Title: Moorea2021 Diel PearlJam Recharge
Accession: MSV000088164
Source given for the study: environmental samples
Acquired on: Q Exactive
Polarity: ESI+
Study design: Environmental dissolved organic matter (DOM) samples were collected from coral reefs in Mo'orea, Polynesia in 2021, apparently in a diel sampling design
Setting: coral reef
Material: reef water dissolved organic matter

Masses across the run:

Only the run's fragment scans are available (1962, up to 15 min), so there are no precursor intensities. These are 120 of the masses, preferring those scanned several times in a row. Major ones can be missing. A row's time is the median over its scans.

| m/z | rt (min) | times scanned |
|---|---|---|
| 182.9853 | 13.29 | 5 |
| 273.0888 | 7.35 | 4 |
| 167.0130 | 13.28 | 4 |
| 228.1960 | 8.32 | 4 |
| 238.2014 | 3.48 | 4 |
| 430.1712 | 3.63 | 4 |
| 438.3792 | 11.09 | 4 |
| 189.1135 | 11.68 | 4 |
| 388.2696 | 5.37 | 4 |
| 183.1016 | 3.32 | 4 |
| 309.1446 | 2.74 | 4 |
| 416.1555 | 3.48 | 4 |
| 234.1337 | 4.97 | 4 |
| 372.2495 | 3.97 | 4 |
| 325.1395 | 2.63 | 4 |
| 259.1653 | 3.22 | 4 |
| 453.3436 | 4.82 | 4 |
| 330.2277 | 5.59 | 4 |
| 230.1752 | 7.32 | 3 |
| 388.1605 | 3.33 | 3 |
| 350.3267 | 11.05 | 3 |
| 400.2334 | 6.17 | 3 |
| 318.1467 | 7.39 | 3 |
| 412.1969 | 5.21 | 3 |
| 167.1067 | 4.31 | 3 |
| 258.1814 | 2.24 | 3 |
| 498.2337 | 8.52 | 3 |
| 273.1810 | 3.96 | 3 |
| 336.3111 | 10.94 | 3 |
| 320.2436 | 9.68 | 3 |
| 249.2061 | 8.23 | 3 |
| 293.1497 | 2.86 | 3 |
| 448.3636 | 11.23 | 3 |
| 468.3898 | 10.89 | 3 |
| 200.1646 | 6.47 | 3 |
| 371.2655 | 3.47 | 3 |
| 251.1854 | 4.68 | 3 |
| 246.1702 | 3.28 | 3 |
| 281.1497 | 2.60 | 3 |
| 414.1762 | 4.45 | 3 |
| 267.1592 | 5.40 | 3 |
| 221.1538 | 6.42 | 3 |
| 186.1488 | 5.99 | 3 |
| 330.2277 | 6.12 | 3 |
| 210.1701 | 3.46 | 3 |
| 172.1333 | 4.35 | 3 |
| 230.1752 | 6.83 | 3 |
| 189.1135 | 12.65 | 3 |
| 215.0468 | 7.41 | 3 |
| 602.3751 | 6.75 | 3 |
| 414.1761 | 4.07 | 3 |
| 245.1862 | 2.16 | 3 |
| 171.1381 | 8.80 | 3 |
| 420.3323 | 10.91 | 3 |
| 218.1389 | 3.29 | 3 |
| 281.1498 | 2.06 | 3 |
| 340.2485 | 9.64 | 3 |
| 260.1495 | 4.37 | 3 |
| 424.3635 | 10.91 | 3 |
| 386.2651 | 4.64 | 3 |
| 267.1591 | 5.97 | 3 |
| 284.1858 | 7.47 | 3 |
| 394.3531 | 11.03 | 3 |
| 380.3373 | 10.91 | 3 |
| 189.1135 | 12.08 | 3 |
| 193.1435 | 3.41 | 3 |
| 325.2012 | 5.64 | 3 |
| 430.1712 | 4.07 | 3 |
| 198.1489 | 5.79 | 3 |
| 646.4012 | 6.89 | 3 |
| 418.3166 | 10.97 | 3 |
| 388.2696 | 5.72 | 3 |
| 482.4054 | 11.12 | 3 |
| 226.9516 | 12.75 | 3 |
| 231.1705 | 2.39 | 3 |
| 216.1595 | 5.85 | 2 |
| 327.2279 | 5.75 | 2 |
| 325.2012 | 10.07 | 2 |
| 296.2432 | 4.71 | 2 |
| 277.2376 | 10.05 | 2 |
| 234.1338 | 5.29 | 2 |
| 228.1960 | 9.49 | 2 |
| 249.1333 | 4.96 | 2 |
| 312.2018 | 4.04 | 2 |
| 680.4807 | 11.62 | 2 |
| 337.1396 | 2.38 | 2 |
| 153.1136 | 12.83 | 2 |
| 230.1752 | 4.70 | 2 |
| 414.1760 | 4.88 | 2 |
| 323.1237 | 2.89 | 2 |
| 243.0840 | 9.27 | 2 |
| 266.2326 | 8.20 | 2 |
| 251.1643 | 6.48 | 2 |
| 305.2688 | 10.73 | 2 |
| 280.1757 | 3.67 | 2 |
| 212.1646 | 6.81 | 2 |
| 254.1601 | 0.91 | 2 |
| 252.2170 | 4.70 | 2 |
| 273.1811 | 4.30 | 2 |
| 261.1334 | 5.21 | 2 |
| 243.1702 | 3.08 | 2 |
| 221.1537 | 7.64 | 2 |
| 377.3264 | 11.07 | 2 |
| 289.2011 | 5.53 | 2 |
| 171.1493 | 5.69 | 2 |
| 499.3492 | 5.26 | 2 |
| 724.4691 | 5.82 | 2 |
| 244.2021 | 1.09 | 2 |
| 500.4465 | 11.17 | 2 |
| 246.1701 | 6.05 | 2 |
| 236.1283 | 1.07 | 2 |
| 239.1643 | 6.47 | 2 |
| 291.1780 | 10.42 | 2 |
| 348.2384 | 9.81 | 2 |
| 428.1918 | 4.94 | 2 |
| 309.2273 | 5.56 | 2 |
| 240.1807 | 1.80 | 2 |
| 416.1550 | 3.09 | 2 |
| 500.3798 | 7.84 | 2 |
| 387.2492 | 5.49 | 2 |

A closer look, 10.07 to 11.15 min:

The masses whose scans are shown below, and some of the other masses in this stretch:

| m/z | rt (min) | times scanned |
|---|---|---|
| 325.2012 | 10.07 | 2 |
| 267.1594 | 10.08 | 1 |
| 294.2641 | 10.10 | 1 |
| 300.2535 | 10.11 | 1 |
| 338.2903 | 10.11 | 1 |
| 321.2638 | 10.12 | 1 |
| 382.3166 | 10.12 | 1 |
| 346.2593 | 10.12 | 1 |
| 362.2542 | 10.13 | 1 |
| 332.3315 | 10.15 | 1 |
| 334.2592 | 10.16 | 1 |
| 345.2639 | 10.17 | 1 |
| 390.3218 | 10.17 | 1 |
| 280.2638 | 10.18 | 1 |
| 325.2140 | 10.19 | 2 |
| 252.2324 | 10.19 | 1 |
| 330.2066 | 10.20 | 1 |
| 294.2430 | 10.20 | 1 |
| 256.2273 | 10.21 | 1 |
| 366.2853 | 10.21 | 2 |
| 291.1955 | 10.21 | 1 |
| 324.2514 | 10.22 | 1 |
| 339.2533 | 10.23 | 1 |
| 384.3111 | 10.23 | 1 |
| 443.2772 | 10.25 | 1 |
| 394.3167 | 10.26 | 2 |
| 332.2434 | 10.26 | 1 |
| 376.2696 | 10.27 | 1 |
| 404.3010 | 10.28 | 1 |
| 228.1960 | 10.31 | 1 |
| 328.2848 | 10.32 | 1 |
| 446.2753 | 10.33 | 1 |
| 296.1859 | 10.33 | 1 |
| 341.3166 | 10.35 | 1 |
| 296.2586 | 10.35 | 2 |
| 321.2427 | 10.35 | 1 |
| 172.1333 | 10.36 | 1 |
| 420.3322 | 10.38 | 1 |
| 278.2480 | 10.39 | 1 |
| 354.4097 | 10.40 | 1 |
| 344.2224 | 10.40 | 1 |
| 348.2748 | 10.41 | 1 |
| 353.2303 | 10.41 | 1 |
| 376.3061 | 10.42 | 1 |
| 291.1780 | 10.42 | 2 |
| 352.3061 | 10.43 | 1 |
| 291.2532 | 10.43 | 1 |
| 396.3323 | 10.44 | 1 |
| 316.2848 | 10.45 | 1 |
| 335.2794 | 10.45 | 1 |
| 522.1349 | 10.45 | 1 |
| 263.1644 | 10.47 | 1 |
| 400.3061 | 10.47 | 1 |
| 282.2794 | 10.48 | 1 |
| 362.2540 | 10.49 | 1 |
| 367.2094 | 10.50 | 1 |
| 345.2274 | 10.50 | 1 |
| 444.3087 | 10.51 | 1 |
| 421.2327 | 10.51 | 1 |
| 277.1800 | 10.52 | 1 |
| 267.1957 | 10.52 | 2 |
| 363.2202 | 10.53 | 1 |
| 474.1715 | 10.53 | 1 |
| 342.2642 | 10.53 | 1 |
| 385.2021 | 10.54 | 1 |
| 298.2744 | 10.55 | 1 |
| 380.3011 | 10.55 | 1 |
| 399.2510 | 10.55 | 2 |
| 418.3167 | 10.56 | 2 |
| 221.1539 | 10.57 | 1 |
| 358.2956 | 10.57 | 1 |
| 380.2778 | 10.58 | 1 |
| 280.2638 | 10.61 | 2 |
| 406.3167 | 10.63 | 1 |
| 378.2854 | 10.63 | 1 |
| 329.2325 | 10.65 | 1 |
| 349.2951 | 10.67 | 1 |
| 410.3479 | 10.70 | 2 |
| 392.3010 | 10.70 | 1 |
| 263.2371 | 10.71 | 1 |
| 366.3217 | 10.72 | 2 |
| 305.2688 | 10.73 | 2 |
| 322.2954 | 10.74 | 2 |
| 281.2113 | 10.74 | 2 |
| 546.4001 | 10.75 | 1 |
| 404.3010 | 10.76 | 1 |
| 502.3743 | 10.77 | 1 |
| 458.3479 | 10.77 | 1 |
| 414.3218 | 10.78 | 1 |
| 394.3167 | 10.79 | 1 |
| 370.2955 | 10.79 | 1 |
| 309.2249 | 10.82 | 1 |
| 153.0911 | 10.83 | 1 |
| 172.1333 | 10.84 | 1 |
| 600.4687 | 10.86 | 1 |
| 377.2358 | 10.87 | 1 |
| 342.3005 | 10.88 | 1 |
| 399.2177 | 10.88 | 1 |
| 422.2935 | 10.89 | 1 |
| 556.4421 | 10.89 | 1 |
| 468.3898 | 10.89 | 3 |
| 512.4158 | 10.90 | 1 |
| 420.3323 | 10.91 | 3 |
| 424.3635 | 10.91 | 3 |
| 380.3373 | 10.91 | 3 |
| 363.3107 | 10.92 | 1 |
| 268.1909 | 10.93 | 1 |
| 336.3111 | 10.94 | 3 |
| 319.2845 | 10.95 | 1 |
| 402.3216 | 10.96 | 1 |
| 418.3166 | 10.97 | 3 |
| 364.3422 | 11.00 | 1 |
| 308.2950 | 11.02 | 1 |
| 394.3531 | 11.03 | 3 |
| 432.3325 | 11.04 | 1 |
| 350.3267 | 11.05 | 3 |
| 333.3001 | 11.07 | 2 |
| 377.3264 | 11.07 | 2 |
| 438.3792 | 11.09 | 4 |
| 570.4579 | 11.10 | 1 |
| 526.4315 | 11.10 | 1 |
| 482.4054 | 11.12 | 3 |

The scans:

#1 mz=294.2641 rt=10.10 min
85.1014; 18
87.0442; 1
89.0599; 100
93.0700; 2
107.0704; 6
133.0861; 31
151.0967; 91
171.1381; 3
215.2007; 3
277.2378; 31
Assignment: Likely formula C15H32O4 ([M+NH4]+, ion C15H36NO4+). Likely class: Organooxygen compounds.
Fragment ions: m/z 277.2378 C15H33O4+ (loss of NH3); m/z 151.0967 C6H15O4+; m/z 107.0704 C4H11O3+; m/z 85.1014 C6H13+
Candidates for C15H32O4 [M+NH4]+, with the chance of each: 2-[2-(2-nonoxyethoxy)ethoxy]ethanol, CCCCCCCCCOCCOCCOCCO: 0.45; 2-[2-[2-(7-methyloctoxy)ethoxy]ethoxy]ethanol, CC(C)CCCCCCOCCOCCOCCO: 0.04; something else: 0.51

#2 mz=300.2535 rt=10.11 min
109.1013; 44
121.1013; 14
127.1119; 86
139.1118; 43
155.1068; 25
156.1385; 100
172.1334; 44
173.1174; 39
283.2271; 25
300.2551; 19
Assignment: Ion formula C17H34NO3+; adduct and structure open.
Fragment ions: m/z 300.2551 precursor; m/z 283.2271 C17H31O3+ (loss of NH3); m/z 173.1174 C9H17O3+; m/z 172.1334 C9H18NO2+; m/z 156.1385 C9H18NO+; m/z 155.1068 C9H15O2+; m/z 139.1118 C9H15O+; m/z 127.1119 C8H15O+; m/z 121.1013 C9H13+; m/z 109.1013 C8H13+

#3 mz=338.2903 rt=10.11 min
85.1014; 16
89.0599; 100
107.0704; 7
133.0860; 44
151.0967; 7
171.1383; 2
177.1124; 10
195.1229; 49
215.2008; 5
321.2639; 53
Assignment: Likely formula C17H36O5 ([M+NH4]+, ion C17H40NO5+). Likely class: Organooxygen compounds.
Fragment ions: m/z 321.2639 C17H37O5+ (loss of NH3); m/z 195.1229 C8H19O5+; m/z 151.0967 C6H15O4+; m/z 107.0704 C4H11O3+; m/z 85.1014 C6H13+
Candidates for C17H36O5 [M+NH4]+, with the chance of each: 2-[2-[2-(2-nonoxyethoxy)ethoxy]ethoxy]ethanol, CCCCCCCCCOCCOCCOCCOCCO: 0.34; 2-[2-[2-[2-(7-methyloctoxy)ethoxy]ethoxy]ethoxy]ethanol, CC(C)CCCCCCOCCOCCOCCOCCO: 0.06; something else: 0.60

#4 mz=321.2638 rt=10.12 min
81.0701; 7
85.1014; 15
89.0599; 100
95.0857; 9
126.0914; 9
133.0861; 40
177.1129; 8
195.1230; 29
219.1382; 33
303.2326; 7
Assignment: Appears at about the same time as scan 3, and together they fit one molecule, C17H36O5, as [M+NH4]+ there and [M+H]+ here. [M+H]+ of C17H36O5; a weak lead is 2-[2-[2-(2-nonoxyethoxy)ethoxy]ethoxy]ethanol, CCCCCCCCCOCCOCCOCCOCCO or something close to it. Likely class: Organooxygen compounds.
Fragment ions: m/z 195.1230 C8H19O5+; m/z 95.0857 C7H11+; m/z 85.1014 C6H13+; m/z 81.0701 C6H9+
Candidates for C17H36O5 [M+H]+, with the chance of each: 2-[2-[2-(2-nonoxyethoxy)ethoxy]ethoxy]ethanol, CCCCCCCCCOCCOCCOCCOCCO: 0.20; something else: 0.80

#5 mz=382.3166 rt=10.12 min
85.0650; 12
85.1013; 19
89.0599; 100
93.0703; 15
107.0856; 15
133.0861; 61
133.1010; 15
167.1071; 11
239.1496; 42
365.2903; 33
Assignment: Likely formula C19H40O6 ([M+NH4]+, ion C19H44NO6+). Likely class: Organooxygen compounds.
Fragment ions: m/z 365.2903 C19H41O6+ (loss of NH3); m/z 239.1496 C10H23O6+; m/z 167.1071 C10H15O2+; m/z 133.1010 C10H13+; m/z 133.0861 C6H13O3+; m/z 107.0856 C8H11+; m/z 93.0703 C7H9+; m/z 89.0599 C4H9O2+; m/z 85.1013 C6H13+; m/z 85.0650 C5H9O+
Candidates for C19H40O6 [M+NH4]+, with the chance of each: 3,6,9,12,15-Pentaoxatetracosan-1-ol, CCCCCCCCCOCCOCCOCCOCCOCCO: 0.18; something else: 0.82

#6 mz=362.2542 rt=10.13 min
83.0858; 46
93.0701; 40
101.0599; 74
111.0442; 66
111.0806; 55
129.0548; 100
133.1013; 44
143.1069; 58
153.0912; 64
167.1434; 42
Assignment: Likely formula C18H32O6 ([M+NH4]+, ion C18H36NO6+).
Fragment ions: m/z 167.1434 C11H19O+; m/z 153.0912 C9H13O2+; m/z 143.1069 C8H15O2+; m/z 133.1013 C10H13+; m/z 129.0548 C6H9O3+; m/z 111.0806 C7H11O+; m/z 111.0442 C6H7O2+; m/z 101.0599 C5H9O2+; m/z 93.0701 C7H9+; m/z 83.0858 C6H11+

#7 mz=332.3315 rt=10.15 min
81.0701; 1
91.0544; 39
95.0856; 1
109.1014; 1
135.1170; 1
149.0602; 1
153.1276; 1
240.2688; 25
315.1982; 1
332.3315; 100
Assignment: Ion formula C23H42N+; adduct and structure open.
Fragment ions: m/z 332.3315 precursor; m/z 240.2688 C16H34N+ (loss of C7H8); m/z 91.0544 C7H7+

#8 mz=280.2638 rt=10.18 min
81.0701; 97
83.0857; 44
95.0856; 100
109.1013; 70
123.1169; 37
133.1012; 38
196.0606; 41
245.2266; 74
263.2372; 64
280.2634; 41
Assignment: Ion formula C18H34NO+; adduct and structure open.
Fragment ions: m/z 280.2634 precursor; m/z 263.2372 C18H31O+ (loss of NH3); m/z 245.2266 C18H29+ (loss of H2O + NH3); m/z 133.1012 C10H13+; m/z 123.1169 C9H15+; m/z 109.1013 C8H13+; m/z 95.0856 C7H11+; m/z 83.0857 C6H11+; m/z 81.0701 C6H9+

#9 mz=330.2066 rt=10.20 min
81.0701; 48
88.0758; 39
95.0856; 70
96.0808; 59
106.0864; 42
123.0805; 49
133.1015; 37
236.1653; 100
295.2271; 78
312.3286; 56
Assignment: Ion formula C20H28NO3+; adduct and structure open.
Fragment ions: m/z 236.1653 C14H22NO2+ (loss of C6H6O); m/z 133.1015 C10H13+; m/z 123.0805 C8H11O+; m/z 106.0864 C4H12NO2+; m/z 96.0808 C6H10N+; m/z 95.0856 C7H11+; m/z 88.0758 C4H10NO+; m/z 81.0701 C6H9+

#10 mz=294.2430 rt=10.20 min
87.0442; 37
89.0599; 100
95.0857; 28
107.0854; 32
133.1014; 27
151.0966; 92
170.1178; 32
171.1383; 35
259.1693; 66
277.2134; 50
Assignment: Ion formula C18H32NO2+; adduct and structure open.
Fragment ions: m/z 171.1383 C10H19O2+; m/z 170.1178 C9H16NO2+; m/z 133.1014 C10H13+; m/z 107.0854 C8H11+; m/z 95.0857 C7H11+; m/z 87.0442 C4H7O2+

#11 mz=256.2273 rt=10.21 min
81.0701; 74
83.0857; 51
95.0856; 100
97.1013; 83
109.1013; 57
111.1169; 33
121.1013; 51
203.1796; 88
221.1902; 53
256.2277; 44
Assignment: Ion formula C15H30NO2+; adduct and structure open.
Fragment ions: m/z 256.2277 precursor; m/z 221.1902 C15H25O+ (loss of H2O + NH3); m/z 203.1796 C15H23+ (loss of 2 H2O + NH3); m/z 121.1013 C9H13+; m/z 111.1169 C8H15+; m/z 109.1013 C8H13+; m/z 97.1013 C7H13+; m/z 95.0856 C7H11+; m/z 83.0857 C6H11+; m/z 81.0701 C6H9+

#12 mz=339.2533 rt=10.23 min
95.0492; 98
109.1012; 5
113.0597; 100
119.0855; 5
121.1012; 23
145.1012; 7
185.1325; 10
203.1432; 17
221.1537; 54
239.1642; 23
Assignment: Likely formula C20H34O4 ([M+H]+, ion C20H35O4+).
Fragment ions: m/z 239.1642 C14H23O3+; m/z 221.1537 C14H21O2+; m/z 185.1325 C14H17+; m/z 145.1012 C11H13+; m/z 121.1012 C9H13+; m/z 119.0855 C9H11+; m/z 113.0597 C6H9O2+; m/z 109.1012 C8H13+; m/z 95.0492 C6H7O+

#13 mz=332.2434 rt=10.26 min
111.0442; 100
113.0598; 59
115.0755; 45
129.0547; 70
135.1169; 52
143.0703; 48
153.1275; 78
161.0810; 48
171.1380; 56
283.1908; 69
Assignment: Ion formula C17H34NO5+; adduct and structure open.
Fragment ions: m/z 283.1908 C16H27O4+; m/z 171.1380 C10H19O2+; m/z 161.0810 C7H13O4+; m/z 153.1275 C10H17O+; m/z 143.0703 C7H11O3+; m/z 135.1169 C10H15+; m/z 129.0547 C6H9O3+; m/z 115.0755 C6H11O2+; m/z 113.0598 C6H9O2+; m/z 111.0442 C6H7O2+

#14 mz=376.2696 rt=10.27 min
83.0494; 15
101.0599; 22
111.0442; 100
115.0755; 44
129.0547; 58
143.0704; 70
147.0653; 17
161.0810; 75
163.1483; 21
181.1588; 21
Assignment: Ion formula C19H38NO6+; adduct and structure open. Likely class: Fatty Acyls.
Fragment ions: m/z 181.1588 C12H21O+; m/z 163.1483 C12H19+; m/z 161.0810 C7H13O4+; m/z 147.0653 C6H11O4+; m/z 143.0704 C7H11O3+; m/z 129.0547 C6H9O3+; m/z 115.0755 C6H11O2+; m/z 111.0442 C6H7O2+; m/z 101.0599 C5H9O2+; m/z 83.0494 C5H7O+

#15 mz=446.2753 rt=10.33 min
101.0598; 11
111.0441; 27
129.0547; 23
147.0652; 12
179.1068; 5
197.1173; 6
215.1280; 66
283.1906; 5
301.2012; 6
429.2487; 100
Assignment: Ion formula C22H40NO8+; adduct and structure open.
Fragment ions: m/z 429.2487 C22H37O8+ (loss of NH3); m/z 301.2012 C16H29O5+; m/z 283.1906 C16H27O4+; m/z 215.1280 C11H19O4+; m/z 197.1173 C11H17O3+; m/z 179.1068 C11H15O2+; m/z 147.0652 C6H11O4+; m/z 129.0547 C6H9O3+; m/z 111.0441 C6H7O2+; m/z 101.0598 C5H9O2+

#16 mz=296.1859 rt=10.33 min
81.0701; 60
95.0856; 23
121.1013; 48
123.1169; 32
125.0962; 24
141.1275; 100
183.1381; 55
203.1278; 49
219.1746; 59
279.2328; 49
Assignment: Ion formula C16H26NO4+; adduct and structure open.
Fragment ions: m/z 219.1746 C15H23O+ (loss of CH3NO3); m/z 203.1278 C10H19O4+ (loss of C6H7N); m/z 183.1381 C11H19O2+; m/z 141.1275 C9H17O+; m/z 125.0962 C8H13O+; m/z 123.1169 C9H15+; m/z 121.1013 C9H13+; m/z 95.0856 C7H11+; m/z 81.0701 C6H9+
Candidates for C16H22O4 [M+NH4]+, with the chance of each: 10-oxo-10-phenoxydecanoic acid, O=C(O)CCCCCCCCC(=O)Oc1ccccc1: 0.27; bis(prop-1-ynyl) decanedioate, CC#COC(=O)CCCCCCCCC(=O)OC#CC: 0.06; something else: 0.67

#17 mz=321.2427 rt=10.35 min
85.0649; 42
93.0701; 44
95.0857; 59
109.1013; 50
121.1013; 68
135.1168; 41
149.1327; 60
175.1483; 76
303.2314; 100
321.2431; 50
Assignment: Likely formula C20H32O3 ([M+H]+, ion C20H33O3+).
Fragment ions: m/z 321.2431 precursor; m/z 303.2314 C20H31O2+ (loss of H2O); m/z 175.1483 C13H19+; m/z 149.1327 C11H17+; m/z 135.1168 C10H15+; m/z 121.1013 C9H13+; m/z 109.1013 C8H13+; m/z 95.0857 C7H11+; m/z 93.0701 C7H9+; m/z 85.0649 C5H9O+

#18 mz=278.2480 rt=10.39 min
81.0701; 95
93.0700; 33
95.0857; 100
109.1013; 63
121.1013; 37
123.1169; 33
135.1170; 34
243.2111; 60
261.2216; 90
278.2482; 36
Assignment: Ion formula C18H32NO+; adduct and structure open.
Fragment ions: m/z 278.2482 precursor; m/z 261.2216 C18H29O+ (loss of NH3); m/z 243.2111 C18H27+ (loss of H2O + NH3); m/z 135.1170 C10H15+; m/z 123.1169 C9H15+; m/z 121.1013 C9H13+; m/z 109.1013 C8H13+; m/z 95.0857 C7H11+; m/z 93.0700 C7H9+; m/z 81.0701 C6H9+

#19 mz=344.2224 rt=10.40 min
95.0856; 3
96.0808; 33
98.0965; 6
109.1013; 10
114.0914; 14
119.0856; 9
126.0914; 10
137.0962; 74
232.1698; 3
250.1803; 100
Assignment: Ion formula C21H30NO3+; adduct and structure open.
Fragment ions: m/z 250.1803 C15H24NO2+ (loss of C6H6O); m/z 137.0962 C9H13O+; m/z 126.0914 C7H12NO+; m/z 119.0856 C9H11+; m/z 114.0914 C6H12NO+; m/z 109.1013 C8H13+; m/z 98.0965 C6H12N+; m/z 96.0808 C6H10N+

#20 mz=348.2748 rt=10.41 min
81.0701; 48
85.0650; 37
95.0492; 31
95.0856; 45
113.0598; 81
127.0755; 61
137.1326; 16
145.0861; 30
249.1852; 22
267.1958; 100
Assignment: Likely formula C18H34O5 ([M+NH4]+, ion C18H38NO5+).
Fragment ions: m/z 267.1958 C16H27O3+; m/z 249.1852 C16H25O2+; m/z 145.0861 C7H13O3+; m/z 137.1326 C10H17+; m/z 127.0755 C7H11O2+; m/z 113.0598 C6H9O2+; m/z 95.0856 C7H11+; m/z 95.0492 C6H7O+; m/z 85.0650 C5H9O+; m/z 81.0701 C6H9+

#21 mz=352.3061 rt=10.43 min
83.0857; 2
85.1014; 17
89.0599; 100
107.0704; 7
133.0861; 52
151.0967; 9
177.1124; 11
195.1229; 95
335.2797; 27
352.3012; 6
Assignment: Likely formula C18H38O5 ([M+NH4]+, ion C18H42NO5+). Likely class: Organooxygen compounds.
Fragment ions: m/z 335.2797 C18H39O5+ (loss of NH3); m/z 195.1229 C8H19O5+; m/z 151.0967 C6H15O4+; m/z 107.0704 C4H11O3+; m/z 85.1014 C6H13+
Candidates for C18H38O5 [M+NH4]+, with the chance of each: 2-[2-[2-(2-decoxyethoxy)ethoxy]ethoxy]ethanol, CCCCCCCCCCOCCOCCOCCOCCO: 0.37; 2-[2-[2-[2-(8-methylnonoxy)ethoxy]ethoxy]ethoxy]ethanol, CC(C)CCCCCCCOCCOCCOCCOCCO: 0.05; something else: 0.58

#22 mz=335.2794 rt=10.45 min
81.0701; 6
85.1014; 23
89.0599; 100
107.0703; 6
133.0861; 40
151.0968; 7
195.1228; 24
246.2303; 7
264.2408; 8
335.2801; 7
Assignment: Elutes with scan 21, and together they fit one molecule, C18H38O5, as [M+NH4]+ there and [M+H]+ here. The ion is then C18H39O5+.
Fragment ions: m/z 335.2801 precursor; m/z 195.1228 C8H19O5+; m/z 151.0968 C6H15O4+; m/z 107.0703 C4H11O3+; m/z 85.1014 C6H13+; m/z 81.0701 C6H9+

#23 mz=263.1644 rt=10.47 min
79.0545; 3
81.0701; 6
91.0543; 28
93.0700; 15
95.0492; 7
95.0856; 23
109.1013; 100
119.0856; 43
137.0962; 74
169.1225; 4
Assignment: Ion formula C16H23O3+; adduct and structure open.
Fragment ions: m/z 137.0962 C9H13O+; m/z 119.0856 C9H11+; m/z 109.1013 C8H13+; m/z 95.0856 C7H11+; m/z 95.0492 C6H7O+; m/z 93.0700 C7H9+; m/z 91.0543 C7H7+; m/z 81.0701 C6H9+

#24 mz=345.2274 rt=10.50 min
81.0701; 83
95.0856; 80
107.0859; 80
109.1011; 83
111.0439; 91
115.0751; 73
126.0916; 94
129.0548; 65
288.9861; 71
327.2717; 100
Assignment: Likely formula C18H32O6 ([M+H]+, ion C18H33O6+). Likely class: Fatty Acyls. This scan alone may not settle the call.
Fragment ions: m/z 129.0548 C6H9O3+; m/z 115.0751 C6H11O2+; m/z 111.0439 C6H7O2+; m/z 109.1011 C8H13+; m/z 107.0859 C8H11+; m/z 95.0856 C7H11+; m/z 81.0701 C6H9+

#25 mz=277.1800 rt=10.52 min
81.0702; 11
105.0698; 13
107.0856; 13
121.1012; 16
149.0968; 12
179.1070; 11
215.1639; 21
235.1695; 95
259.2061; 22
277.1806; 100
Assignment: Ion formula C17H25O3+; adduct and structure open.
Fragment ions: m/z 277.1806 precursor; m/z 235.1695 C15H23O2+ (loss of C2H2O); m/z 179.1070 C11H15O2+ (loss of C6H10O); m/z 149.0968 C10H13O+; m/z 121.1012 C9H13+; m/z 107.0856 C8H11+; m/z 105.0698 C8H9+; m/z 81.0702 C6H9+

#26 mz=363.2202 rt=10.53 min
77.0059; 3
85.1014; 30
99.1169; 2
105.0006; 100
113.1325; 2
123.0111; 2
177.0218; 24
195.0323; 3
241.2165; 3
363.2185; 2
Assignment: Likely formula C18H34O5S ([M+H]+, ion C18H35O5S+). Likely class: Carboxylic acids and derivatives.
Fragment ions: m/z 363.2185 precursor; m/z 177.0218 C6H9O4S+; m/z 105.0006 C3H5O2S+; m/z 85.1014 C6H13+
Candidates for C18H34O5S [M+H]+, with the chance of each: CCCCCCCCCCCCOC(=O)CCS(=O)CCC(=O)O (in silico): 0.12; something else: 0.88

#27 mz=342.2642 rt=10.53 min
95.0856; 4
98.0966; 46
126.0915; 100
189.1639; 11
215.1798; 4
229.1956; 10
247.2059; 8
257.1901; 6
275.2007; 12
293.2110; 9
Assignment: Ion formula C19H36NO4+; adduct and structure open.
Fragment ions: m/z 293.2110 C18H29O3+; m/z 275.2007 C18H27O2+; m/z 257.1901 C18H25O+; m/z 247.2059 C17H27O+; m/z 229.1956 C17H25+; m/z 215.1798 C16H23+

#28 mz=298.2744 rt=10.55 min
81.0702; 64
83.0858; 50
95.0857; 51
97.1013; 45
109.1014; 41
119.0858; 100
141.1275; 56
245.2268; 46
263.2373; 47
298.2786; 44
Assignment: Ion formula C18H36NO2+; adduct and structure open. Likely class: Fatty Acyls.
Fragment ions: m/z 263.2373 C18H31O+ (loss of H2O + NH3); m/z 245.2268 C18H29+ (loss of 2 H2O + NH3); m/z 141.1275 C9H17O+; m/z 119.0858 C9H11+; m/z 109.1014 C8H13+; m/z 97.1013 C7H13+; m/z 95.0857 C7H11+; m/z 83.0858 C6H11+; m/z 81.0702 C6H9+

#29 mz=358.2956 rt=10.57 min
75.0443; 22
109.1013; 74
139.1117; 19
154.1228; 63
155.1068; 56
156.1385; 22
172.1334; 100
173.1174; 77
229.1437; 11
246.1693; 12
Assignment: Ion formula C20H40NO4+; adduct and structure open.
Fragment ions: m/z 246.1693 C12H24NO4+; m/z 229.1437 C12H21O4+; m/z 173.1174 C9H17O3+; m/z 172.1334 C9H18NO2+; m/z 156.1385 C9H18NO+; m/z 155.1068 C9H15O2+; m/z 154.1228 C9H16NO+; m/z 139.1117 C9H15O+; m/z 109.1013 C8H13+; m/z 75.0443 C3H7O2+

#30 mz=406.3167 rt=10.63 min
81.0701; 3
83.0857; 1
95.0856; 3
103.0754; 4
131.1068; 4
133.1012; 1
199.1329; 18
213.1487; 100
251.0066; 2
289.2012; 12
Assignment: Likely formula C21H40O6 ([M+NH4]+, ion C21H44NO6+).
Fragment ions: m/z 289.2012 C15H29O5+; m/z 213.1487 C12H21O3+; m/z 199.1329 C11H19O3+

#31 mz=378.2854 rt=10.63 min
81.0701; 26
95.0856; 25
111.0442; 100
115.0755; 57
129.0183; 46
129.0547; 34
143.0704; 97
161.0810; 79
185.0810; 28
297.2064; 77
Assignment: Likely formula C19H36O6 ([M+NH4]+, ion C19H40NO6+).
Fragment ions: m/z 297.2064 C17H29O4+; m/z 185.0810 C9H13O4+; m/z 161.0810 C7H13O4+; m/z 143.0704 C7H11O3+; m/z 129.0547 C6H9O3+; m/z 129.0183 C5H5O4+; m/z 115.0755 C6H11O2+; m/z 111.0442 C6H7O2+; m/z 95.0856 C7H11+; m/z 81.0701 C6H9+

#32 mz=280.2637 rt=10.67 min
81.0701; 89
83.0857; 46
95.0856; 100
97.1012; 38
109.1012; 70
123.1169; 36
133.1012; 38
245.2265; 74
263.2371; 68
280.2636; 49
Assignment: Ion formula C18H34NO+; adduct and structure open. Likely class: Fatty Acyls.
Fragment ions: m/z 280.2636 precursor; m/z 263.2371 C18H31O+ (loss of NH3); m/z 245.2265 C18H29+ (loss of H2O + NH3); m/z 133.1012 C10H13+; m/z 123.1169 C9H15+; m/z 109.1012 C8H13+; m/z 97.1012 C7H13+; m/z 95.0856 C7H11+; m/z 83.0857 C6H11+; m/z 81.0701 C6H9+

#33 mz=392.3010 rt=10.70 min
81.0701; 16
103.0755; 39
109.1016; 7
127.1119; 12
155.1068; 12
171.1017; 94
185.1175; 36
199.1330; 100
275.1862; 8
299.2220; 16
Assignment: Likely formula C20H38O6 ([M+NH4]+, ion C20H42NO6+).
Fragment ions: m/z 299.2220 C17H31O4+; m/z 275.1862 C14H27O5+; m/z 199.1330 C11H19O3+; m/z 185.1175 C10H17O3+; m/z 171.1017 C9H15O3+; m/z 155.1068 C9H15O2+; m/z 127.1119 C8H15O+; m/z 109.1016 C8H13+; m/z 103.0755 C5H11O2+; m/z 81.0701 C6H9+

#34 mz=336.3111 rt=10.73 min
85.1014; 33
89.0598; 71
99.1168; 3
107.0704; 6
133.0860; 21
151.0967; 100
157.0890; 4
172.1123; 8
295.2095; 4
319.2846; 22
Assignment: [M+NH4]+ of C18H38O4; probably Triethylene Glycol Monododecyl Ether, CCCCCCCCCCCCOCCOCCOCCO or a near isomer. Likely class: Organooxygen compounds.
Fragment ions: m/z 319.2846 C18H39O4+ (loss of NH3); m/z 151.0967 C6H15O4+; m/z 107.0704 C4H11O3+; m/z 85.1014 C6H13+

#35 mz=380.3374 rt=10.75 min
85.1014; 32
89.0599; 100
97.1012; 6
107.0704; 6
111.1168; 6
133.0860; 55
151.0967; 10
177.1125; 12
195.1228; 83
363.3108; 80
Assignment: [M+NH4]+ of C20H42O5; probably 3,6,9,12-Tetraoxatetracosan-1-ol, CCCCCCCCCCCCOCCOCCOCCOCCO or a near isomer. Likely class: Organooxygen compounds.
Fragment ions: m/z 363.3108 C20H43O5+ (loss of NH3); m/z 195.1228 C8H19O5+; m/z 151.0967 C6H15O4+; m/z 111.1168 C8H15+; m/z 107.0704 C4H11O3+; m/z 97.1012 C7H13+; m/z 85.1014 C6H13+

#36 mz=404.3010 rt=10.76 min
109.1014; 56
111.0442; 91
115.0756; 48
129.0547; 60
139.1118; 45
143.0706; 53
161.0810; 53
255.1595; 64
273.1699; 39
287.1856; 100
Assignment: Likely formula C21H38O6 ([M+NH4]+, ion C21H42NO6+).
Fragment ions: m/z 287.1856 C15H27O5+; m/z 273.1699 C14H25O5+; m/z 161.0810 C7H13O4+; m/z 143.0706 C7H11O3+; m/z 139.1118 C9H15O+; m/z 129.0547 C6H9O3+; m/z 115.0756 C6H11O2+; m/z 111.0442 C6H7O2+; m/z 109.1014 C8H13+

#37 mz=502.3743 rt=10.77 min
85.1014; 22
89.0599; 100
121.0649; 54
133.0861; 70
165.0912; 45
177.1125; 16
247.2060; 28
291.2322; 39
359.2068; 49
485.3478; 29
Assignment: Likely formula C27H48O7 ([M+NH4]+, ion C27H52NO7+). Likely class: Benzene and substituted derivatives.
Fragment ions: m/z 485.3478 C27H49O7+ (loss of NH3); m/z 359.2068 C18H31O7+; m/z 247.2060 C17H27O+; m/z 165.0912 C10H13O2+; m/z 121.0649 C8H9O+; m/z 85.1014 C6H13+
Candidates for C27H48O7 [M+NH4]+, with the chance of each: CCCCCCC(C)(C)c1ccc(OCCOCCOCCOCCOCCOCCO)cc1: 0.21; CCCCCCCCCc1ccc(OCCOCCOCCOCCOCCOCCO)cc1: 0.14; something else: 0.65

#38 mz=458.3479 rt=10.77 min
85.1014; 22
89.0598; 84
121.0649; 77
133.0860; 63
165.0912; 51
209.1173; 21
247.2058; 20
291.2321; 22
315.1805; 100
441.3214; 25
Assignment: Likely formula C25H44O6 ([M+NH4]+, ion C25H48NO6+). Likely class: Benzene and substituted derivatives.
Fragment ions: m/z 441.3214 C25H45O6+ (loss of NH3); m/z 315.1805 C16H27O6+; m/z 247.2058 C17H27O+; m/z 209.1173 C12H17O3+; m/z 165.0912 C10H13O2+; m/z 121.0649 C8H9O+; m/z 85.1014 C6H13+
Candidates for C25H44O6 [M+NH4]+, with the chance of each: CCCCCCC(C)(C)c1ccc(OCCOCCOCCOCCOCCO)cc1: 0.28; CCCCCCCCCc1ccc(OCCOCCOCCOCCOCCO)cc1: 0.14; something else: 0.58

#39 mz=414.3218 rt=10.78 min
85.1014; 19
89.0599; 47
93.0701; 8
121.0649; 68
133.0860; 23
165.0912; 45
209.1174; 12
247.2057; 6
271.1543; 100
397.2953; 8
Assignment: Likely formula C23H40O5 ([M+NH4]+, ion C23H44NO5+).
Fragment ions: m/z 397.2953 C23H41O5+ (loss of NH3); m/z 271.1543 C14H23O5+; m/z 209.1174 C12H17O3+; m/z 165.0912 C10H13O2+; m/z 121.0649 C8H9O+; m/z 93.0701 C7H9+; m/z 85.1014 C6H13+

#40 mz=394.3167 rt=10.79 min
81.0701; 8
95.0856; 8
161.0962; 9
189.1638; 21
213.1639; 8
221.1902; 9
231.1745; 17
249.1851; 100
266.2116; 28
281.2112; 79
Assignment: Ion formula C20H44NO6+; adduct and structure open. This scan alone may not settle the call. Much of the strong signal is not assigned to this ion.

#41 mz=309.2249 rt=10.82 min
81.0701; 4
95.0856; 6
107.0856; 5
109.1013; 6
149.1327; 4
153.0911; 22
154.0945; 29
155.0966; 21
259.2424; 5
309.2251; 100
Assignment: By mass alone: 149.1327 C11H17+, 109.1013 C8H13+, 107.0856 C8H11+, 95.0856 C7H11+, 81.0701 C6H9+.

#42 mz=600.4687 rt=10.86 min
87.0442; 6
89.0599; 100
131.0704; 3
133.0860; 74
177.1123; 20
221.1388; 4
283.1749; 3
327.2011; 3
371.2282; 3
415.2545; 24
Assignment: [M+NH4]+ of C30H62O10; probably Polidocanol, CCCCCCCCCCCCOCCOCCOCCOCCOCCOCCOCCOCCOCCO or a near isomer.
Fragment ions: m/z 415.2545 C18H39O10+; m/z 221.1388 C10H21O5+; m/z 177.1123 C8H17O4+; m/z 133.0860 C6H13O3+; m/z 89.0599 C4H9O2+; m/z 87.0442 C4H7O2+

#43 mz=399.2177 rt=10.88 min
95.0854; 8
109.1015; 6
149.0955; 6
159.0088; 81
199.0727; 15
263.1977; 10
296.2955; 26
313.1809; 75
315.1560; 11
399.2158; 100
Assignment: Tentative composition C19H36NaO5S+.
Fragment ions: m/z 399.2158 precursor; m/z 313.1809 C15H30NaO3S+ (loss of C4H6O2); m/z 263.1977 C15H28NaO2+; m/z 149.0955 C10H13O+; m/z 109.1015 C8H13+; m/z 95.0854 C7H11+

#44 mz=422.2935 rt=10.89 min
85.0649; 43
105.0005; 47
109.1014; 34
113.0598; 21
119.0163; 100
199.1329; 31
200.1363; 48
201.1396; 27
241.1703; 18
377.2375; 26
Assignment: By mass alone: 113.0598 C6H9O2+, 109.1014 C8H13+, 85.0649 C5H9O+.

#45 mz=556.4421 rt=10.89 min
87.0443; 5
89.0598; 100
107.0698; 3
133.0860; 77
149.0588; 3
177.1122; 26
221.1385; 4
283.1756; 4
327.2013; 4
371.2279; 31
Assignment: [M+NH4]+ of C28H58O9; probably Octaethylene glycol monododecyl ether, CCCCCCCCCCCCOCCOCCOCCOCCOCCOCCOCCOCCO or a near isomer. Likely class: Organooxygen compounds.
Fragment ions: m/z 371.2279 C16H35O9+; m/z 327.2013 C14H31O8+; m/z 283.1756 C12H27O7+; m/z 221.1385 C10H21O5+; m/z 177.1122 C8H17O4+; m/z 133.0860 C6H13O3+; m/z 89.0598 C4H9O2+; m/z 87.0443 C4H7O2+

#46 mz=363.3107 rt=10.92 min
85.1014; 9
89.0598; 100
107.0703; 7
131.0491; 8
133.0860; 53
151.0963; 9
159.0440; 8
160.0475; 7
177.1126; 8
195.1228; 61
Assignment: Elutes with scan 35, and the two masses fit one molecule, C20H42O5, as [M+NH4]+ there and [M+H]+ here. [M+H]+ of C20H42O5; a weak lead is 3,6,9,12-Tetraoxatetracosan-1-ol, CCCCCCCCCCCCOCCOCCOCCOCCO or something close to it.
Fragment ions: m/z 195.1228 C8H19O5+; m/z 151.0963 C6H15O4+; m/z 107.0703 C4H11O3+; m/z 85.1014 C6H13+
Candidates for C20H42O5 [M+H]+, with the chance of each: 3,6,9,12-Tetraoxatetracosan-1-ol, CCCCCCCCCCCCOCCOCCOCCOCCO: 0.30; 2-[2-[2-[2-(3-methylundecoxy)ethoxy]ethoxy]ethoxy]ethanol, CCCCCCCCC(C)CCOCCOCCOCCOCCO: 0.03; something else: 0.67

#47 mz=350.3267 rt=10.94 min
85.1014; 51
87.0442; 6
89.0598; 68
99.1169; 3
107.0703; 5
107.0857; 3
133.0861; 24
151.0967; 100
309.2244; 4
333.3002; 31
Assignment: [M+NH4]+ of C19H40O4; a weak lead is 2-[2-(2-tridecoxyethoxy)ethoxy]ethanol, CCCCCCCCCCCCCOCCOCCOCCO or something close to it. Likely class: Organooxygen compounds.
Fragment ions: m/z 333.3002 C19H41O4+ (loss of NH3); m/z 151.0967 C6H15O4+; m/z 107.0703 C4H11O3+; m/z 87.0442 C4H7O2+; m/z 85.1014 C6H13+

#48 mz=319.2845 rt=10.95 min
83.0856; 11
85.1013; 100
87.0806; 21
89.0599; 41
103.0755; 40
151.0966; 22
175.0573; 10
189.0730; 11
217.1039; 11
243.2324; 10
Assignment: This mass peaks at the same time as that of scan 34, and the two masses fit one molecule, C18H38O4, as [M+NH4]+ there and [M+H]+ here. [M+H]+ of C18H38O4; a weak lead is Triethylene Glycol Monododecyl Ether, CCCCCCCCCCCCOCCOCCOCCO or something close to it. Likely class: Organooxygen compounds.
Fragment ions: m/z 243.2324 C15H31O2+ (loss of C3H8O2); m/z 151.0966 C6H15O4+; m/z 103.0755 C5H11O2+; m/z 87.0806 C5H11O+; m/z 85.1013 C6H13+; m/z 83.0856 C6H11+

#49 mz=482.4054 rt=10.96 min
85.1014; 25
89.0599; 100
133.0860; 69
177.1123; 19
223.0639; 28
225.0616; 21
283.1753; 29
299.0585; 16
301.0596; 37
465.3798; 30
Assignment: Likely formula C25H52O7 ([M+NH4]+, ion C25H56NO7+). Likely class: Organooxygen compounds. This scan alone may not settle the call.
Fragment ions: m/z 465.3798 C25H53O7+ (loss of NH3); m/z 283.1753 C12H27O7+; m/z 85.1014 C6H13+
Candidates for C25H52O7 [M+NH4]+, with the chance of each: CCCCCCCCCCCCCOCCOCCOCCOCCOCCOCCO: 0.22; CCCCCCCCCCCC(C)OCCOCCOCCOCCOCCOCCO (in silico): 0.06; something else: 0.72

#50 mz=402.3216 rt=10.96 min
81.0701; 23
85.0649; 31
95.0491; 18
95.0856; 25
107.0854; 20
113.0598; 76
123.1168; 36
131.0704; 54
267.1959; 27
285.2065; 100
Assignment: Tentative composition C22H44NO5+.
Fragment ions: m/z 285.2065 C16H29O4+; m/z 131.0704 C6H11O3+; m/z 123.1168 C9H15+; m/z 113.0598 C6H9O2+; m/z 107.0854 C8H11+; m/z 95.0856 C7H11+; m/z 95.0491 C6H7O+; m/z 85.0649 C5H9O+; m/z 81.0701 C6H9+

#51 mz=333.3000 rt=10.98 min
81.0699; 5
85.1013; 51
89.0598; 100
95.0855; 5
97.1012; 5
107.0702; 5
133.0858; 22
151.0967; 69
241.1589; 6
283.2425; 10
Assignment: Comes out with scan 47, and together they fit one molecule, C19H40O4, as [M+NH4]+ there and [M+H]+ here. [M+H]+ of C19H40O4; a weak lead is 2-[2-(2-tridecoxyethoxy)ethoxy]ethanol, CCCCCCCCCCCCCOCCOCCOCCO or something close to it. Likely class: Organooxygen compounds.
Fragment ions: m/z 151.0967 C6H15O4+; m/z 107.0702 C4H11O3+; m/z 97.1012 C7H13+; m/z 95.0855 C7H11+; m/z 85.1013 C6H13+; m/z 81.0699 C6H9+
Candidates for C19H40O4 [M+H]+, with the chance of each: 2-[2-(2-tridecoxyethoxy)ethoxy]ethanol, CCCCCCCCCCCCCOCCOCCOCCO: 0.18; something else: 0.82

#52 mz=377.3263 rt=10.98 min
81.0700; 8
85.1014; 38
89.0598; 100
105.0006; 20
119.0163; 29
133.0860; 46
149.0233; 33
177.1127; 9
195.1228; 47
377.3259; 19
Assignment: [M+H]+ of C21H44O5; a weak lead is 2-[2-[2-(2-tridecoxyethoxy)ethoxy]ethoxy]ethanol, CCCCCCCCCCCCCOCCOCCOCCOCCO or something close to it. Likely class: Organooxygen compounds.
Fragment ions: m/z 377.3259 precursor; m/z 195.1228 C8H19O5+; m/z 85.1014 C6H13+; m/z 81.0700 C6H9+

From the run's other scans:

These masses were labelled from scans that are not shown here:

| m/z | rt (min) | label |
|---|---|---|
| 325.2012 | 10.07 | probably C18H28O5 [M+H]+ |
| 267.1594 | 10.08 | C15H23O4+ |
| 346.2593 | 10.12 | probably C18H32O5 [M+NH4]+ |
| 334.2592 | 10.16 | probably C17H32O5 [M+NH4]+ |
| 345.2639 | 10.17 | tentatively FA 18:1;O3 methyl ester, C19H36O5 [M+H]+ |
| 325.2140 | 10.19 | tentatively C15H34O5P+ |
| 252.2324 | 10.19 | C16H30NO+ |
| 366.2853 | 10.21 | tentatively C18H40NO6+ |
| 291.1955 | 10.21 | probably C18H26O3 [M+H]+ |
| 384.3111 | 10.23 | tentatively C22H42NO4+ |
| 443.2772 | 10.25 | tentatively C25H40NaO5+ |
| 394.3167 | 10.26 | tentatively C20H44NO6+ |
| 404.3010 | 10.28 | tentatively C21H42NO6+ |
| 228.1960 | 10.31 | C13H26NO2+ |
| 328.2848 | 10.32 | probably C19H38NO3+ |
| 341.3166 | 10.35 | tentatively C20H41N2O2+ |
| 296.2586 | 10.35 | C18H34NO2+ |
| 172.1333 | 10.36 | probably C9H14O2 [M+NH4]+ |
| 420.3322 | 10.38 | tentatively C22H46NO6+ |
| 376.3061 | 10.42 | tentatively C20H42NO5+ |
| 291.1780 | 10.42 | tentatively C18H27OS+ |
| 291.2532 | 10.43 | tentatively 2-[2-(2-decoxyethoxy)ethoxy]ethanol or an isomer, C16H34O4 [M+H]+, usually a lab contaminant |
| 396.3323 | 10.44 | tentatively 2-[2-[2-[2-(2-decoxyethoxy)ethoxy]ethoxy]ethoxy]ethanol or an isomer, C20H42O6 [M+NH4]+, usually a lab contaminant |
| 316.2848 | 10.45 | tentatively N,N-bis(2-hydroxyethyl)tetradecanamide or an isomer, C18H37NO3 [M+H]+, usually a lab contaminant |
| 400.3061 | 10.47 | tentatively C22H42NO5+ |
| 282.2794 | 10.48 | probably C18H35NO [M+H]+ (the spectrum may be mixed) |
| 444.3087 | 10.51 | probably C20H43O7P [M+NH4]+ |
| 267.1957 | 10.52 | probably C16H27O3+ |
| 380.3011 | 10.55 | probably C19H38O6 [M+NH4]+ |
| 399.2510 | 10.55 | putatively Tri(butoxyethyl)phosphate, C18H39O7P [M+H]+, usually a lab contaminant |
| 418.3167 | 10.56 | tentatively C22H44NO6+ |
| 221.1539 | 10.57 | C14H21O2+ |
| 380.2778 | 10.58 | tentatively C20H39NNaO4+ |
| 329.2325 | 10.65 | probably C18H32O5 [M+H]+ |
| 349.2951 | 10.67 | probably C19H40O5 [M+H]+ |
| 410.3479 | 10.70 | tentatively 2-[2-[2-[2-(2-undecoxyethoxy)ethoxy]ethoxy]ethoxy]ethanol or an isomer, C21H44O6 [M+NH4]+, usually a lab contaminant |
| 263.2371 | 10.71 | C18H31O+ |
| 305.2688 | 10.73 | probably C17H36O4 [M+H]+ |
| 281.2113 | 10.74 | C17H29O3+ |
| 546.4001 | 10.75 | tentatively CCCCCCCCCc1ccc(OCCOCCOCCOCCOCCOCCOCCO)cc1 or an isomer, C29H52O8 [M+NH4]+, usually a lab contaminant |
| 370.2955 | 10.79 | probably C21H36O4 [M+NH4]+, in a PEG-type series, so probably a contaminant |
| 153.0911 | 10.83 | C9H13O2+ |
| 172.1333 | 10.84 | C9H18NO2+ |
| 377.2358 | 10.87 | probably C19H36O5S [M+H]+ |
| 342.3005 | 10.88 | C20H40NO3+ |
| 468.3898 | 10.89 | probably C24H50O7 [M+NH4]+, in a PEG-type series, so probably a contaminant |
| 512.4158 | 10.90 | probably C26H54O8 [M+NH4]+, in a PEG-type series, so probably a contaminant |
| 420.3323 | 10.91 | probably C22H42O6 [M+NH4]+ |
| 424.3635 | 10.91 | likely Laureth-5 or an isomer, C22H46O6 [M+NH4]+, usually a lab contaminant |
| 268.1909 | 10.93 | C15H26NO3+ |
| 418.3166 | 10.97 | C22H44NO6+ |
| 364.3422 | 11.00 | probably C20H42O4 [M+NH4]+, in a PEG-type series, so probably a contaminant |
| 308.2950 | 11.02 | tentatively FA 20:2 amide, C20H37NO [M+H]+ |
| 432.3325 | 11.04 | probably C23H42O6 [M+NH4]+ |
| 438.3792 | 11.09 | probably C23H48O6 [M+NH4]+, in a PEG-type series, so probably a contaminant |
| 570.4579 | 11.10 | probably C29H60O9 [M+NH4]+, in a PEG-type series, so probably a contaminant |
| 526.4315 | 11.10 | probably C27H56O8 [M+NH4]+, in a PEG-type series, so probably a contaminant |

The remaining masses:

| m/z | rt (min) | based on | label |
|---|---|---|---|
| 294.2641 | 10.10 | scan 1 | probably C15H32O4 [M+NH4]+ |
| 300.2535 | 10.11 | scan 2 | C17H34NO3+ |
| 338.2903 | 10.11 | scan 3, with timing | probably [M+NH4]+ of the molecule that gives 321.2638 (C17H36O5), usually a lab contaminant |
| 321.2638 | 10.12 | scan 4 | tentatively 2-[2-[2-(2-nonoxyethoxy)ethoxy]ethoxy]ethanol or an isomer, C17H36O5 [M+H]+, usually a lab contaminant |
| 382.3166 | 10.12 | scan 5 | probably C19H40O6 [M+NH4]+ |
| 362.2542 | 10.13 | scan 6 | probably C18H32O6 [M+NH4]+ |
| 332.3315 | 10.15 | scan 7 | C23H42N+ |
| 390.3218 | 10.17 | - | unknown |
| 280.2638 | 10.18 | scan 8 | C18H34NO+ |
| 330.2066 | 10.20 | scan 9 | C20H28NO3+ |
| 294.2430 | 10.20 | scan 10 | C18H32NO2+ |
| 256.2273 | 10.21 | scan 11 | C15H30NO2+ |
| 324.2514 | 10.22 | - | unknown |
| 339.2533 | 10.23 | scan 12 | probably C20H34O4 [M+H]+ |
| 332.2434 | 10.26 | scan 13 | C17H34NO5+ |
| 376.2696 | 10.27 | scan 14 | C19H38NO6+ |
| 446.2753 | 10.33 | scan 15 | C22H40NO8+ |
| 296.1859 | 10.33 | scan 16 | C16H26NO4+ |
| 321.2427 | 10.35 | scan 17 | probably C20H32O3 [M+H]+ |
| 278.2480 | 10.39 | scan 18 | C18H32NO+ |
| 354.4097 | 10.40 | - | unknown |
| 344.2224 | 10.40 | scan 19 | C21H30NO3+ |
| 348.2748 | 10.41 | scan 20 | probably C18H34O5 [M+NH4]+ |
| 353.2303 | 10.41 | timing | probably [M+Na]+ of the molecule that gives 348.2748 (C18H34O5) |
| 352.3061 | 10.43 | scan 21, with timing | probably [M+NH4]+ of the molecule that gives 335.2794 (C18H38O5) |
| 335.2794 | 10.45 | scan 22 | probably C18H38O5 [M+H]+ |
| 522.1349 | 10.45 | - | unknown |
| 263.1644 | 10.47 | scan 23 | C16H23O3+ |
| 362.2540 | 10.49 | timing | probably [M+NH4]+ of the molecule that gives 345.2274 (C18H32O6) |
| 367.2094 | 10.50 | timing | probably [M+Na]+ of the molecule that gives 345.2274 (C18H32O6) |
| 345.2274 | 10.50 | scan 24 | probably C18H32O6 [M+H]+ |
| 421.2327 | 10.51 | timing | probably [M+Na]+ of the molecule that gives 399.2510 (putatively Tri(butoxyethyl)phosphate), usually a lab contaminant |
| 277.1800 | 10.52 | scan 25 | C17H25O3+ |
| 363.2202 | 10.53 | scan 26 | probably C18H34O5S [M+H]+ |
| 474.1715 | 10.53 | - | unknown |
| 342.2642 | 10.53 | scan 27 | C19H36NO4+ |
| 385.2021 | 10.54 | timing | probably [M+Na]+ of the molecule that gives 363.2202 (C18H34O5S) |
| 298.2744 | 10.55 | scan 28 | C18H36NO2+ |
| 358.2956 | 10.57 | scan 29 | C20H40NO4+ |
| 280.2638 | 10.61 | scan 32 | C18H34NO+ |
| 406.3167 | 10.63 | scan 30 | probably C21H40O6 [M+NH4]+ |
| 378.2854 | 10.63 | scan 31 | probably C19H36O6 [M+NH4]+ |
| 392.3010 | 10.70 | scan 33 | probably C20H38O6 [M+NH4]+ |
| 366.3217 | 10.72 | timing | probably [M+NH4]+ of the molecule that gives 349.2951 (C19H40O5) |
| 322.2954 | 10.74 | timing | probably [M+NH4]+ of the molecule that gives 305.2688 (C17H36O4) |
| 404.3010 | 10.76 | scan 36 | probably C21H38O6 [M+NH4]+ |
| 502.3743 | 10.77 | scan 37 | probably C27H48O7 [M+NH4]+, in a PEG-type series, so probably a contaminant |
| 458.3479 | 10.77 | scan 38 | probably C25H44O6 [M+NH4]+, in a PEG-type series, so probably a contaminant |
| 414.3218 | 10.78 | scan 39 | probably C23H40O5 [M+NH4]+, in a PEG-type series, so probably a contaminant |
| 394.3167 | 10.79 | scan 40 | probably C20H44NO6+ (the spectrum may be mixed) |
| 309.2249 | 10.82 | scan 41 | unknown |
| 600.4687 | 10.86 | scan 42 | likely Polidocanol or an isomer, C30H62O10 [M+NH4]+, usually a lab contaminant |
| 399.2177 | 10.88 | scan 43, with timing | probably [M+Na]+ of the molecule that gives 377.2358 (C19H36O5S) |
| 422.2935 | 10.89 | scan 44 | unknown |
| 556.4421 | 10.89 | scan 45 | likely Octaethylene glycol monododecyl ether or an isomer, C28H58O9 [M+NH4]+, usually a lab contaminant |
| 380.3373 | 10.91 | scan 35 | likely 3,6,9,12-Tetraoxatetracosan-1-ol or an isomer, C20H42O5 [M+NH4]+, usually a lab contaminant |
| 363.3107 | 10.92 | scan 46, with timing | probably [M+H]+ of the molecule that gives 380.3373 (likely 3,6,9,12-Tetraoxatetracosan-1-ol or an isomer), usually a lab contaminant |
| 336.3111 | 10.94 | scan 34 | likely Triethylene Glycol Monododecyl Ether or an isomer, C18H38O4 [M+NH4]+, usually a lab contaminant |
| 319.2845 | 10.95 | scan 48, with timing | probably [M+H]+ of the molecule that gives 336.3111 (likely Triethylene Glycol Monododecyl Ether or an isomer), usually a lab contaminant |
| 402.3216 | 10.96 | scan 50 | tentatively C22H44NO5+ |
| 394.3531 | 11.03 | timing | probably [M+NH4]+ of the molecule that gives 377.3264 (C21H44O5), usually a lab contaminant |
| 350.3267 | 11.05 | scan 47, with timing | probably [M+NH4]+ of the molecule that gives 333.3001 (tentatively 2-[2-(2-tridecoxyethoxy)ethoxy]ethanol or an isomer), usually a lab contaminant |
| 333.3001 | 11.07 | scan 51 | tentatively 2-[2-(2-tridecoxyethoxy)ethoxy]ethanol or an isomer, C19H40O4 [M+H]+, usually a lab contaminant |
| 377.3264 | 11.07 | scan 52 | tentatively 2-[2-[2-(2-tridecoxyethoxy)ethoxy]ethoxy]ethanol or an isomer, C21H44O5 [M+H]+, usually a lab contaminant |
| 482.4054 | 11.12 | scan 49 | probably C25H52O7 [M+NH4]+, in a PEG-type series, so probably a contaminant |

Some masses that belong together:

- At 10.12 min, 2 masses probably come from one molecule, tentatively 2-[2-[2-(2-nonoxyethoxy)ethoxy]ethoxy]ethanol or an isomer (C17H36O5), usually a lab contaminant: 321.2638 [M+H]+ and 338.2903 [M+NH4]+.
- At 10.41 min, 2 masses probably come from one molecule, C18H34O5: 348.2748 [M+NH4]+ and 353.2303 [M+Na]+.
- At 10.45 min, 2 masses probably come from one molecule, C18H38O5: 335.2794 [M+H]+ and 352.3061 [M+NH4]+.
- At 10.50 min, 3 masses probably come from one molecule, C18H32O6: 345.2274 [M+H]+, 367.2094 [M+Na]+ and 362.2540 [M+NH4]+.
- At 10.53 min, 2 masses probably come from one molecule, C18H34O5S: 363.2202 [M+H]+ and 385.2021 [M+Na]+.
- At 10.55 min, 2 masses probably come from one molecule, putatively Tri(butoxyethyl)phosphate (C18H39O7P), usually a lab contaminant: 399.2510 [M+H]+ and 421.2327 [M+Na]+.
- At 10.67 min, 2 masses probably come from one molecule, C19H40O5: 349.2951 [M+H]+ and 366.3217 [M+NH4]+.
- At 10.73 min, 2 masses probably come from one molecule, C17H36O4: 305.2688 [M+H]+ and 322.2954 [M+NH4]+.
- At 10.87 min, 2 masses probably come from one molecule, C19H36O5S: 377.2358 [M+H]+ and 399.2177 [M+Na]+.
- At 10.91 min, 2 masses probably come from one molecule, likely 3,6,9,12-Tetraoxatetracosan-1-ol or an isomer (C20H42O5), usually a lab contaminant: 380.3373 [M+NH4]+ and 363.3107 [M+H]+.
- At 10.94 min, 2 masses probably come from one molecule, likely Triethylene Glycol Monododecyl Ether or an isomer (C18H38O4), usually a lab contaminant: 336.3111 [M+NH4]+ and 319.2845 [M+H]+.
- At 11.07 min, 2 masses probably come from one molecule, tentatively 2-[2-(2-tridecoxyethoxy)ethoxy]ethanol or an isomer (C19H40O4), usually a lab contaminant: 333.3001 [M+H]+ and 350.3267 [M+NH4]+.
- At 11.07 min, 2 masses probably come from one molecule, tentatively 2-[2-[2-(2-tridecoxyethoxy)ethoxy]ethoxy]ethanol or an isomer (C21H44O5), usually a lab contaminant: 377.3264 [M+H]+ and 394.3531 [M+NH4]+.